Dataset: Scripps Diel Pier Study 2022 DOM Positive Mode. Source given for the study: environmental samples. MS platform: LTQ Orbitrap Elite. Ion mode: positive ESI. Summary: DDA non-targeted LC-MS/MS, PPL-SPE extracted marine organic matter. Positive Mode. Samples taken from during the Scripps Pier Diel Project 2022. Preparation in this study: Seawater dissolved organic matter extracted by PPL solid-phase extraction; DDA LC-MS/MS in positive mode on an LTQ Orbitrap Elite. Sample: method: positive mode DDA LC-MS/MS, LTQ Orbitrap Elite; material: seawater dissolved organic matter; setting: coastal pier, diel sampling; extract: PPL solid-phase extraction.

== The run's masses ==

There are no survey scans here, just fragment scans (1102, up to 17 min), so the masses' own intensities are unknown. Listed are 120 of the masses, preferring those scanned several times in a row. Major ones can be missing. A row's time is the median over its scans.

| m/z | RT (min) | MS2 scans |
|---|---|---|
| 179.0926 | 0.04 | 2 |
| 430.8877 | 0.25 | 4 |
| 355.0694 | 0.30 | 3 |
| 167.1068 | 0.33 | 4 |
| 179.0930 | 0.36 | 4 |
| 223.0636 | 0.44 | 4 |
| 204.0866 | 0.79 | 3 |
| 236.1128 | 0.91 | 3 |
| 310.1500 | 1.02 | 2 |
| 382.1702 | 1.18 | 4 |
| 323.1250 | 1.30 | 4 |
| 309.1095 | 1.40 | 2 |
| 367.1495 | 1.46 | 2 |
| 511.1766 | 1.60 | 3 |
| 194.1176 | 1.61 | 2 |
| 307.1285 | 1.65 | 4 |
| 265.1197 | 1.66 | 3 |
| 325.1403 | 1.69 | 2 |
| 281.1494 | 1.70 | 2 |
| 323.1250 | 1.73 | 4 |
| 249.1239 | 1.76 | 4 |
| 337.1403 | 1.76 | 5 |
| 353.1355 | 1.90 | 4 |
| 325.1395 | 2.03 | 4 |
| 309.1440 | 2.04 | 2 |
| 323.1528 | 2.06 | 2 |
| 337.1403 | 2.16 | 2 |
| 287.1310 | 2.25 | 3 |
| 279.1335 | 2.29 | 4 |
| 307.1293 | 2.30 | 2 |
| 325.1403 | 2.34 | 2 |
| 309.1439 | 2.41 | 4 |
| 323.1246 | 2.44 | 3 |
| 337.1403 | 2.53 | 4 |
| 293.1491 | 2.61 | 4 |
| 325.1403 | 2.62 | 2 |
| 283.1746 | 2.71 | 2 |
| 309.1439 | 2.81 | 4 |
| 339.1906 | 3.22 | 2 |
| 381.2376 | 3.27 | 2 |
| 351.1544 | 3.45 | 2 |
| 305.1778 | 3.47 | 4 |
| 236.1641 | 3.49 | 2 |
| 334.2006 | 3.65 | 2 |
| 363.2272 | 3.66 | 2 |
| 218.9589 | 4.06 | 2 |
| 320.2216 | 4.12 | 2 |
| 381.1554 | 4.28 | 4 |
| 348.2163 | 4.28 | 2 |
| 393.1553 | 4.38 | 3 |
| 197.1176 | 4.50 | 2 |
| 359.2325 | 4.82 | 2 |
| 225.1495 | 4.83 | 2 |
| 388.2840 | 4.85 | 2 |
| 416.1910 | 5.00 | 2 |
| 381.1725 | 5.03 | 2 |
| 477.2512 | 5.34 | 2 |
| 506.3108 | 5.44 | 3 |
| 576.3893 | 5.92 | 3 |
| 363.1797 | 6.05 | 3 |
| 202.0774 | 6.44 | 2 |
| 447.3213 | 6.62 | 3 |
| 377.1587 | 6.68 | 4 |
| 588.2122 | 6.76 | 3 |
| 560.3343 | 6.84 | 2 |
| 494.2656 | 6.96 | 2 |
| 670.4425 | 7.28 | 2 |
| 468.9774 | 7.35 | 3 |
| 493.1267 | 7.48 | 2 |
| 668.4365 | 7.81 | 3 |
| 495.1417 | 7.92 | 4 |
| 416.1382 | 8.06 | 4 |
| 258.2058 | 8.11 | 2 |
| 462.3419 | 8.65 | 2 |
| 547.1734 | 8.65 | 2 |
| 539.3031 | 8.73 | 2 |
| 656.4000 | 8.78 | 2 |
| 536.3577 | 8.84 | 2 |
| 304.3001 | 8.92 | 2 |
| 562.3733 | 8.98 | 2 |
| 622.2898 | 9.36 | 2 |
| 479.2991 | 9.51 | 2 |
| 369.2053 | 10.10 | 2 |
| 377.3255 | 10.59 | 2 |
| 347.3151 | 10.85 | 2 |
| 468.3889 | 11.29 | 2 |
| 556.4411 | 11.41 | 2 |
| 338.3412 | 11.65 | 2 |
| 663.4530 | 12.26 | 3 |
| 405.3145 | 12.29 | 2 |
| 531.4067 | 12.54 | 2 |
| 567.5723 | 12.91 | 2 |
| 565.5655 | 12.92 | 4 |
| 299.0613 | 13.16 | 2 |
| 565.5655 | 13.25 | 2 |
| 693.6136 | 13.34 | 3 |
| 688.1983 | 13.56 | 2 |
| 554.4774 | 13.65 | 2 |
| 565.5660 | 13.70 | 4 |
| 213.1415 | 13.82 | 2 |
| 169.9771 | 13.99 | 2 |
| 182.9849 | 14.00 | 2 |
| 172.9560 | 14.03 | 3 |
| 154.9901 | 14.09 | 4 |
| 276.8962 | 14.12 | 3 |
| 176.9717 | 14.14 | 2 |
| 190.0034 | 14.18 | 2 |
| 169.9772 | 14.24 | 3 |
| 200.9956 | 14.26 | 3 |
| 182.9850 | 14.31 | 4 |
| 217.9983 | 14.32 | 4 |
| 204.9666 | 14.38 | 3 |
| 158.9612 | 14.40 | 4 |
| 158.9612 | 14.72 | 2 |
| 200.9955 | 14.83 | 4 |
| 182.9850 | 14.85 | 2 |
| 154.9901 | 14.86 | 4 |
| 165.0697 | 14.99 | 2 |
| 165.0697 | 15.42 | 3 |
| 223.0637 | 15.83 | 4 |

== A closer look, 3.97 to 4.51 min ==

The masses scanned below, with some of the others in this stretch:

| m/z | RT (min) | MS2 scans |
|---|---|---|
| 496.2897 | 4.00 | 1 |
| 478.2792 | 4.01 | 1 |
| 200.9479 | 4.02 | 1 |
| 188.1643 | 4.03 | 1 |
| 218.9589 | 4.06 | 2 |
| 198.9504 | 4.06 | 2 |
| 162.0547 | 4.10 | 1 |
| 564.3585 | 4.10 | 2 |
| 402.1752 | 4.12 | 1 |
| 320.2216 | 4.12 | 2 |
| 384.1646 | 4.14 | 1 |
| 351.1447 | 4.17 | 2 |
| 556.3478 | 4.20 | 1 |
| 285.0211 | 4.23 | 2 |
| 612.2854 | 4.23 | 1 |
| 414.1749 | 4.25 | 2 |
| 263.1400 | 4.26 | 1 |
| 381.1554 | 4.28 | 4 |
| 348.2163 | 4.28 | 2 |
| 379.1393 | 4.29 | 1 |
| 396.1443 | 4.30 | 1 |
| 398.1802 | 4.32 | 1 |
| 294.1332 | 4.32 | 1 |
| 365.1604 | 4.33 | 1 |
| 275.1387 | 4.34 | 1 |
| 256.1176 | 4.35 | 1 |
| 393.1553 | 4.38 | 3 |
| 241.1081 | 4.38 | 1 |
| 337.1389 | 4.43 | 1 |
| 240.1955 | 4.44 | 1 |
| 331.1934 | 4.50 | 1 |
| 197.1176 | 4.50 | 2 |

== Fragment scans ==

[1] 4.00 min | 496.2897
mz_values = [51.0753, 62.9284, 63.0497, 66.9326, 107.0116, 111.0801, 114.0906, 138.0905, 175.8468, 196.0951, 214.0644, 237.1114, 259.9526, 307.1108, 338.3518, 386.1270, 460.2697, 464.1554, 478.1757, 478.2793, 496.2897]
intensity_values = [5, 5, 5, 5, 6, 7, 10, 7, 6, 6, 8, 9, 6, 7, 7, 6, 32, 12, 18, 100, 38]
Ion C26H42NO8+, likely [M+H]+ of C26H41NO8; structure open.
Peaks: 496.2897 = C26H42NO8+ (precursor); 478.2793 = C26H40NO7+ (H2O lost); 237.1114 = C13H17O4+; 196.0951 = C10H14NO3+; 138.0905 = C8H12NO+; 114.0906 = C6H12NO+; 111.0801 = C7H11O+

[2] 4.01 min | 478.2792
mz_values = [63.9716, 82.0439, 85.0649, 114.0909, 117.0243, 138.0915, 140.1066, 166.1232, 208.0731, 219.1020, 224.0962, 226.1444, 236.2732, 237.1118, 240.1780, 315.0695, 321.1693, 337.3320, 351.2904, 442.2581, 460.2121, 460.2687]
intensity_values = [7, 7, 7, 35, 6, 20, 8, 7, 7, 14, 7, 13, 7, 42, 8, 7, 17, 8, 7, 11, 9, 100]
Comes out with scan 1, and the two masses fit one molecule, C26H41NO8, as [M+H]+ there and [M+H-H2O]+ here. From this scan alone: Losses from the precursor: 2 H2O to 442.2581. Low-mass fragments fit 140.1066 C8H14NO+, 114.0909 C6H12NO+.

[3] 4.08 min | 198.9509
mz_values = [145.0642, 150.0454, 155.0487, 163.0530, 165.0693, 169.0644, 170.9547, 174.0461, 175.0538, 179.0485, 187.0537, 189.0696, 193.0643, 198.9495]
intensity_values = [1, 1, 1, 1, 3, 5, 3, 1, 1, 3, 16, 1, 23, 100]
Losses from the precursor: CO to 170.9547.

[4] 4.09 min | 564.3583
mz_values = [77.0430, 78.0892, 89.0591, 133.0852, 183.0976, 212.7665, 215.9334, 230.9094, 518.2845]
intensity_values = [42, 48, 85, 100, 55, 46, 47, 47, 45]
[M+NH4]+ of C24H50O13, probably dodecaethylene glycol, OCCOCCOCCOCCOCCOCCOCCOCCOCCOCCOCCOCCO.

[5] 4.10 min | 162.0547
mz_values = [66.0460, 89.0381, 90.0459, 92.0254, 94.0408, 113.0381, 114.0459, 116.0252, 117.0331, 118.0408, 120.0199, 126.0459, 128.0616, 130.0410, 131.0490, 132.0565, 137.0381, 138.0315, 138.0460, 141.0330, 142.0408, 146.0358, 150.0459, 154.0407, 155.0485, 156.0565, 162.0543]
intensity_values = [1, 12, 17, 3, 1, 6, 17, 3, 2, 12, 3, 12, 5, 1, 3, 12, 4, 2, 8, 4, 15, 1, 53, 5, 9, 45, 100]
Composition C9H8NO2+; not identified further.

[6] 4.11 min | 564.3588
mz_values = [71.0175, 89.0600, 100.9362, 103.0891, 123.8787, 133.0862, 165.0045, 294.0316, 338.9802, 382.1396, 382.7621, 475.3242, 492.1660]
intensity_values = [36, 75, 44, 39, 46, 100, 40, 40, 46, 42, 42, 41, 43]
Ion formula probably C24H54NO13+.

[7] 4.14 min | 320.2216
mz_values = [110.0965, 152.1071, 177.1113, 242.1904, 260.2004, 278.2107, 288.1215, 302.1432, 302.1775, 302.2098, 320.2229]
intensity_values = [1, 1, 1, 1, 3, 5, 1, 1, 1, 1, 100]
Losses from the precursor: H2O to 302.2098, C2H2O to 278.2107, C2H4O2 to 260.2004. Formula candidates: C19H30NO3+, score 0.95. If right, neutral C19H29NO3, [M+H]+. If C19H30NO3+: fragment formulas: 302.2098 C19H28NO2+, 278.2107 C17H28NO2+, 260.2004 C17H26NO+, 152.1071 C9H14NO+, 110.0965 C7H12N+.

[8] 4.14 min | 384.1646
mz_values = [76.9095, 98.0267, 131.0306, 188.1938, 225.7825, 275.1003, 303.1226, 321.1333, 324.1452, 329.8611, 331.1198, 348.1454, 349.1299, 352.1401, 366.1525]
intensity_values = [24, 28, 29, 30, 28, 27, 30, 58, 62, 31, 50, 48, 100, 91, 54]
Ion formula probably C18H26NO8+. The call may need more than this one scan.

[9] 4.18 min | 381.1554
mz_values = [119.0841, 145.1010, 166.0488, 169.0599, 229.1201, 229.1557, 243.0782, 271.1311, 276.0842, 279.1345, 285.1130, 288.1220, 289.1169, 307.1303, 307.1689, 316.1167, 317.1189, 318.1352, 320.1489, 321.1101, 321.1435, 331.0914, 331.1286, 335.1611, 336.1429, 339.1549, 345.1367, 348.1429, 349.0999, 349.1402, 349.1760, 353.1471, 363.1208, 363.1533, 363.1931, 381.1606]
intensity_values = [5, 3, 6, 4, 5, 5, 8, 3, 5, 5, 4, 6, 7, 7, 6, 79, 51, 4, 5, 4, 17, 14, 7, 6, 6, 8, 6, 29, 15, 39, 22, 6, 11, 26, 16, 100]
Low-mass fragments fit 169.0599 C7H9N2O3+, 166.0488 C8H8NO3+.

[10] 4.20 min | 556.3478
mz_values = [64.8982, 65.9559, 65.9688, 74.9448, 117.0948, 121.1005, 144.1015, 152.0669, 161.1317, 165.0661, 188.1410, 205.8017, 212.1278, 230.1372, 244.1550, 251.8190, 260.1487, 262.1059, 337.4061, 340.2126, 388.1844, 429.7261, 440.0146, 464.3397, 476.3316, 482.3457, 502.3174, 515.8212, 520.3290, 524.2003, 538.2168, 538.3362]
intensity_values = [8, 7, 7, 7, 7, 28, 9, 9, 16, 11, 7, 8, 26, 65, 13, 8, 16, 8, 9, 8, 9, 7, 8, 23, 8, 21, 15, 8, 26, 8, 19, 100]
Losses from the precursor: H2O to 538.3362, C2H2O3 to 482.3457. Formula candidates: C29H50NO9+, score 0.91. If right, neutral C29H49NO9, [M+H]+. If C29H50NO9+: assigned ions: 538.3362 C29H48NO8+, 482.3457 C27H48NO6+, 262.1059 C14H16NO4+, 260.1487 C12H22NO5+, 230.1372 C11H20NO4+, 212.1278 C11H18NO3+, 161.1317 C12H17+, 144.1015 C7H14NO2+, 121.1005 C9H13+.

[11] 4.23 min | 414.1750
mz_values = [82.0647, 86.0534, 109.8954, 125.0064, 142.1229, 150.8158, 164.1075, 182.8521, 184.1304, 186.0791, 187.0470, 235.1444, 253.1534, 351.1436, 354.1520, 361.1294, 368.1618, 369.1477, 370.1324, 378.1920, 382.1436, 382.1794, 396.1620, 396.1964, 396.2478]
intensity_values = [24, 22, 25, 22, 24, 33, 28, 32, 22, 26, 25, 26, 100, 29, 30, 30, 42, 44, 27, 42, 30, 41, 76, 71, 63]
Ion formula probably C19H28NO9+. This scan alone may not settle the call.

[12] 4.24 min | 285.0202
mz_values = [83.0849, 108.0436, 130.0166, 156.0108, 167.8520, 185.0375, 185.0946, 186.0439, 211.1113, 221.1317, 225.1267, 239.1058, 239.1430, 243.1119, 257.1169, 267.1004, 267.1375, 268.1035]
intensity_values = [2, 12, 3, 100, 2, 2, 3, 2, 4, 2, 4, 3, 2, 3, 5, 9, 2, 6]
Tentatively Sulfachloropyridazine, Nc1ccc(S(=O)(=O)Nc2ccc(Cl)nn2)cc1 or a related isomer (C10H9ClN4O2S, [M+H]+). Class: Benzene and substituted derivatives. This scan alone may not settle the call.
Peaks: 156.0108 = C6H6NO2S+ (C4H4ClN3 lost); 108.0436 = C6H6NO+ (C4H4ClN3OS lost)
Candidates for C10H9ClN4O2S [M+H]+, with the chance of each: Sulfachloropyridazine, Nc1ccc(S(=O)(=O)Nc2ccc(Cl)nn2)cc1 (0.47); Sulfaclozine, Nc1ccc(S(=O)(=O)Nc2cncc(Cl)n2)cc1 (0.15); not listed (0.38)

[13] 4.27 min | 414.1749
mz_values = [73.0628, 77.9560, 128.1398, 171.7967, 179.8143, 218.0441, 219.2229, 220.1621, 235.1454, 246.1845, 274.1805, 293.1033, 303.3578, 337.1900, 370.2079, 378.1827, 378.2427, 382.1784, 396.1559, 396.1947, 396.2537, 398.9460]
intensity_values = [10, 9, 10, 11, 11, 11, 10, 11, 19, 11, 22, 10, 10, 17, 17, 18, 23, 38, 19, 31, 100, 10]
Ion formula probably C19H28NO9+. This scan alone may not settle the call.

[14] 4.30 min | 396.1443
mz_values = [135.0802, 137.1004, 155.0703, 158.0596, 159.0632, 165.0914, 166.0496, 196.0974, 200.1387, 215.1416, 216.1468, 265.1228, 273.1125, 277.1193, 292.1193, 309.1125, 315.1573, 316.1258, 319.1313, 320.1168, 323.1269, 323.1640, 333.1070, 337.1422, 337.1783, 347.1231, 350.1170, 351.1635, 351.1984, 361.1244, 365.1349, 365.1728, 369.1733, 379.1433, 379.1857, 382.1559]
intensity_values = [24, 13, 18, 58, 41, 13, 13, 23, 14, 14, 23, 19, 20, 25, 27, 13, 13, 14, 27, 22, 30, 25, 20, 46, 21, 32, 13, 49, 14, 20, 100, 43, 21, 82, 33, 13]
Low-mass fragments fit 135.0802 C9H11O+.

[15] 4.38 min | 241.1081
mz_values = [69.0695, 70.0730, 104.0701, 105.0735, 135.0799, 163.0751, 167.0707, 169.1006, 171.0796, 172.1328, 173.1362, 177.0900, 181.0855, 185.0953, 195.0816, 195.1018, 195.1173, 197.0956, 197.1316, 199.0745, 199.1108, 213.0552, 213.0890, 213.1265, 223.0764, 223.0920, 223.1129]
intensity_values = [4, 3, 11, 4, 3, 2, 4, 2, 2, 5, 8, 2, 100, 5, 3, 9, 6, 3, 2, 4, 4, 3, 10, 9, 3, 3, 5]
Losses from the precursor: C2H4O2 to 181.0855.

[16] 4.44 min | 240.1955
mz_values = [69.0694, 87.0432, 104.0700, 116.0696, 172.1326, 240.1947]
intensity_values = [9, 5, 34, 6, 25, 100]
Ion C14H26NO2+, likely [M+H]+ of C14H25NO2; structure open.
Peaks: 240.1947 = C14H26NO2+ (precursor); 172.1326 = C9H18NO2+ (C5H8 lost); 116.0696 = C5H10NO2+ (C9H16 lost); 104.0700 = C4H10NO2+ (C10H16 lost); 87.0432 = C4H7O2+ (C10H19N lost); 69.0694 = C5H9+ (C9H17NO2 lost)
Candidates for C14H25NO2 [M+H]+, with the chance of each: CC(C)=CCN(CC=C(C)C)CCCC(=O)O (in silico) (0.11); not listed (0.89)

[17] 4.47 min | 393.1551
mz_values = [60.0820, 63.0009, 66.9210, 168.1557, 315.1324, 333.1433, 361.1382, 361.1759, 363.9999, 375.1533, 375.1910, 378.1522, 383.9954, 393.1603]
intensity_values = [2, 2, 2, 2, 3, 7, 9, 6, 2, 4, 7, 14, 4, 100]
Ion formula probably C20H25O8+. This scan alone may not settle the call.

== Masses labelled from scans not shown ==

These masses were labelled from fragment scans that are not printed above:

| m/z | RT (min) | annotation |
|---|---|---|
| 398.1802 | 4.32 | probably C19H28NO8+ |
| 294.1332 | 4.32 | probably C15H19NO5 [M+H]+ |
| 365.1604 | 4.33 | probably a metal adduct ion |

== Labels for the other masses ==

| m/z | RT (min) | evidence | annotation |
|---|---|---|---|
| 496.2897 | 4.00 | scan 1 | probably C26H41NO8 [M+H]+ |
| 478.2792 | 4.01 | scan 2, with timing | probably [M+H-H2O]+ of the molecule that gives 496.2897 (C26H41NO8) |
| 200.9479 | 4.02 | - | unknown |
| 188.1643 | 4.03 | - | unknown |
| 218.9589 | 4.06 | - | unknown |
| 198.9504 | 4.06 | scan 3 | unknown |
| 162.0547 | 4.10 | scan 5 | probably C9H8NO2+ |
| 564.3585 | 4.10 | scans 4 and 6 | likely dodecaethylene glycol, C24H50O13 [M+NH4]+, usually a lab contaminant |
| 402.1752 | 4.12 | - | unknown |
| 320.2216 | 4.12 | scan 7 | unknown |
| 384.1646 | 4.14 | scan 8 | tentatively C18H26NO8+ |
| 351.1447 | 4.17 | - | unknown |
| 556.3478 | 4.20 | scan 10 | unknown |
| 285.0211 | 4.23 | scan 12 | tentatively Sulfachloropyridazine or an isomer, C10H9ClN4O2S [M+H]+, often an added standard |
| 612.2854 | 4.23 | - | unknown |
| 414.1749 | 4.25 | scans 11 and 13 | tentatively C19H28NO9+ |
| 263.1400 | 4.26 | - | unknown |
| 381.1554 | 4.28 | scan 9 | unknown |
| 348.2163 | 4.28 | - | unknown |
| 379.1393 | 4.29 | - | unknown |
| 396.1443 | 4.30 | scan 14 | unknown |
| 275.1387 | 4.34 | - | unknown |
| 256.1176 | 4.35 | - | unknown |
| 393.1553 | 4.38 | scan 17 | tentatively C20H25O8+ |
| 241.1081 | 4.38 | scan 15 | unknown |
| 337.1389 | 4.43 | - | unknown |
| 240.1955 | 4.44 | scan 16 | probably C14H25NO2 [M+H]+ |
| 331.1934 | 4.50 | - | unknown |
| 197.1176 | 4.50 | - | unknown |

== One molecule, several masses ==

- At 4.00 min, 2 masses probably come from one molecule, C26H41NO8: 496.2897 [M+H]+ and 478.2792 [M+H-H2O]+.